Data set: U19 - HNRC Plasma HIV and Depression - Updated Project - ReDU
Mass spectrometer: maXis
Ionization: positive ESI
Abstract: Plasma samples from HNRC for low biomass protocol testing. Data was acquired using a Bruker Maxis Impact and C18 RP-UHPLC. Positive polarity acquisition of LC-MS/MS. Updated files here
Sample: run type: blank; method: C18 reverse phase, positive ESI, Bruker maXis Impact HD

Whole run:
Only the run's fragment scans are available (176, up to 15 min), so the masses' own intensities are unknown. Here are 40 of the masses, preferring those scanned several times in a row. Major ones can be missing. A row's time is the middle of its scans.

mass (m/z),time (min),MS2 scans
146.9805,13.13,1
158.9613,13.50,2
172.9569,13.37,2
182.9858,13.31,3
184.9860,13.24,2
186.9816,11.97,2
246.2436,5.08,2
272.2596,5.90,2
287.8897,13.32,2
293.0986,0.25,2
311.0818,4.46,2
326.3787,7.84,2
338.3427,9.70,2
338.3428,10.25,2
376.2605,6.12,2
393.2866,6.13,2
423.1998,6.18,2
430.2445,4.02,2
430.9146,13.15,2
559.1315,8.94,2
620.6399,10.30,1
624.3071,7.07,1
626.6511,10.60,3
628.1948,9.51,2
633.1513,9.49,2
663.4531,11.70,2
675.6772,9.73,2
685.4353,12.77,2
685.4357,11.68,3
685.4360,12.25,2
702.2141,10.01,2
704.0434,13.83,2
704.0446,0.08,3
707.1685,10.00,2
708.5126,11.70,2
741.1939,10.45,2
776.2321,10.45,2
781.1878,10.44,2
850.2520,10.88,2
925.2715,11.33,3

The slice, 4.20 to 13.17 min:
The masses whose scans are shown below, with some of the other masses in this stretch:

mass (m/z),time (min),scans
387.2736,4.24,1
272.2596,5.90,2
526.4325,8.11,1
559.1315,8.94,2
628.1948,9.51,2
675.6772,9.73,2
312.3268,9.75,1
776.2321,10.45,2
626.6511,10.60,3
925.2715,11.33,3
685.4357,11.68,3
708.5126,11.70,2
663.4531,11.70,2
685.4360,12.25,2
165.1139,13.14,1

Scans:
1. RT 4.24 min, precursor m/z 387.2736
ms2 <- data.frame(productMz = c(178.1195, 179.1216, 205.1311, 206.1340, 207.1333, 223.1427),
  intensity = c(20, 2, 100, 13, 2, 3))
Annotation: Composition C20H36N4NaO2+; not identified further. (p = 0.98).
Fragment ions: m/z 178.1195 C9H17NNaO+ | m/z 205.1311 C10H18N2NaO+ loss of C10H18N2O

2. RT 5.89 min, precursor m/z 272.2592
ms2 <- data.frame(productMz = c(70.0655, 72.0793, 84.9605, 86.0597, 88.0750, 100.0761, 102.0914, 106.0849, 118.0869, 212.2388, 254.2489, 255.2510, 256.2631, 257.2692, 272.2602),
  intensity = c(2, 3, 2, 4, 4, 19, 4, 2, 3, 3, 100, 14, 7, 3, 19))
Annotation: Likely formula C16H33NO2 ([M+H]+, ion C16H34NO2+). (p = 0.80).
Possible structures for C16H33NO2 [M+H]+ (probability): CCCCCCCCCCCCN1CCOC(O)C1 (in silico): 0.11 | none of these: 0.89
Fragment ions: m/z 86.0597 C4H8NO+ loss of C12H26O | m/z 88.0750 C4H10NO+ loss of C12H24O | m/z 100.0761 C5H10NO+ loss of C11H24O | m/z 254.2489 C16H32NO+ loss of H2O | m/z 272.2602 precursor

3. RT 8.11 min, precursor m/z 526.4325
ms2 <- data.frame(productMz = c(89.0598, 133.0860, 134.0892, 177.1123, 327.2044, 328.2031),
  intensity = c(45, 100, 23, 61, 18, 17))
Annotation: Likely formula C27H56O8 ([M+NH4]+, ion C27H60NO8+). (p = 0.95).
Possible structures for C27H56O8 [M+NH4]+ (probability): CCCCCCCCCCCCCOCCOCCOCCOCCOCCOCCOCCO: 0.19 | CCCCCCCCCCCC(C)OCCOCCOCCOCCOCCOCCOCCO (in silico): 0.10 | none of these: 0.71

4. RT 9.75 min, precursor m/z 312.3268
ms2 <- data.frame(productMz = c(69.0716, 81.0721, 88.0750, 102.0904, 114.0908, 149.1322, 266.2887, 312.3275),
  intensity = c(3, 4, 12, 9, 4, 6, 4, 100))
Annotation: Likely formula C20H41NO ([M+H]+, ion C20H42NO+). (p = 0.93).
Possible structures for C20H41NO [M+H]+ (probability): Icosanamide, CCCCCCCCCCCCCCCCCCCC(N)=O: 0.16 | 4-hexadecylmorpholine, CCCCCCCCCCCCCCCCN1CCOCC1: 0.12 | none of these: 0.72
Fragment ions: m/z 88.0750 C4H10NO+ | m/z 102.0904 C5H12NO+ | m/z 114.0908 C6H12NO+ loss of C14H30 | m/z 149.1322 C11H17+ | m/z 312.3275 precursor

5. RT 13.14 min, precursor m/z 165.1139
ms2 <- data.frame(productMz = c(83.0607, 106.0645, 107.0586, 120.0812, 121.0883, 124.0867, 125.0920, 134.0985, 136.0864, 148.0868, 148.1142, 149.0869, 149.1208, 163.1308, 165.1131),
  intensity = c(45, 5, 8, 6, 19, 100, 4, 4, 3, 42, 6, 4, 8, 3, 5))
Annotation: Ion formula probably C8H13N4+. (p = 0.81).
Fragment ions: m/z 83.0607 C4H7N2+ loss of C4H6N2 | m/z 106.0645 C7H8N+ loss of CH5N3 | m/z 124.0867 C6H10N3+ loss of C2H3N | m/z 148.0868 C8H10N3+ loss of NH3 | m/z 165.1131 precursor

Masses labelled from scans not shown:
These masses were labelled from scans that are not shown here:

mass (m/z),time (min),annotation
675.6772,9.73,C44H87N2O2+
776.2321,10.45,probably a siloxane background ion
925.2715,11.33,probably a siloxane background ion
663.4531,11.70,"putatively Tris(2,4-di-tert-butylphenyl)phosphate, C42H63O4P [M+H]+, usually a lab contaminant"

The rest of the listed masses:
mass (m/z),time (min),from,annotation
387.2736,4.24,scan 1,C20H36N4NaO2+
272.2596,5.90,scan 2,probably C16H33NO2 [M+H]+
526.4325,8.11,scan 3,probably C27H56O8 [M+NH4]+
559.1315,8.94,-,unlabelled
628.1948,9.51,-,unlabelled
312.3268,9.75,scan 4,probably C20H41NO [M+H]+
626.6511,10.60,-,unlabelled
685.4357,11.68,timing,"probably [M+Na]+ of the molecule that gives 663.4531 (putatively Tris(2,4-di-tert-butylphenyl)phosphate), usually a lab contaminant"
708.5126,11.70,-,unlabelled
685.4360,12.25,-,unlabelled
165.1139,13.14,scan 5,tentatively C8H13N4+

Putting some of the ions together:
- At 11.70 min, 2 masses probably come from one molecule, putatively Tris(2,4-di-tert-butylphenyl)phosphate (C42H63O4P), usually a lab contaminant: 663.4531 [M+H]+ and 685.4357 [M+Na]+.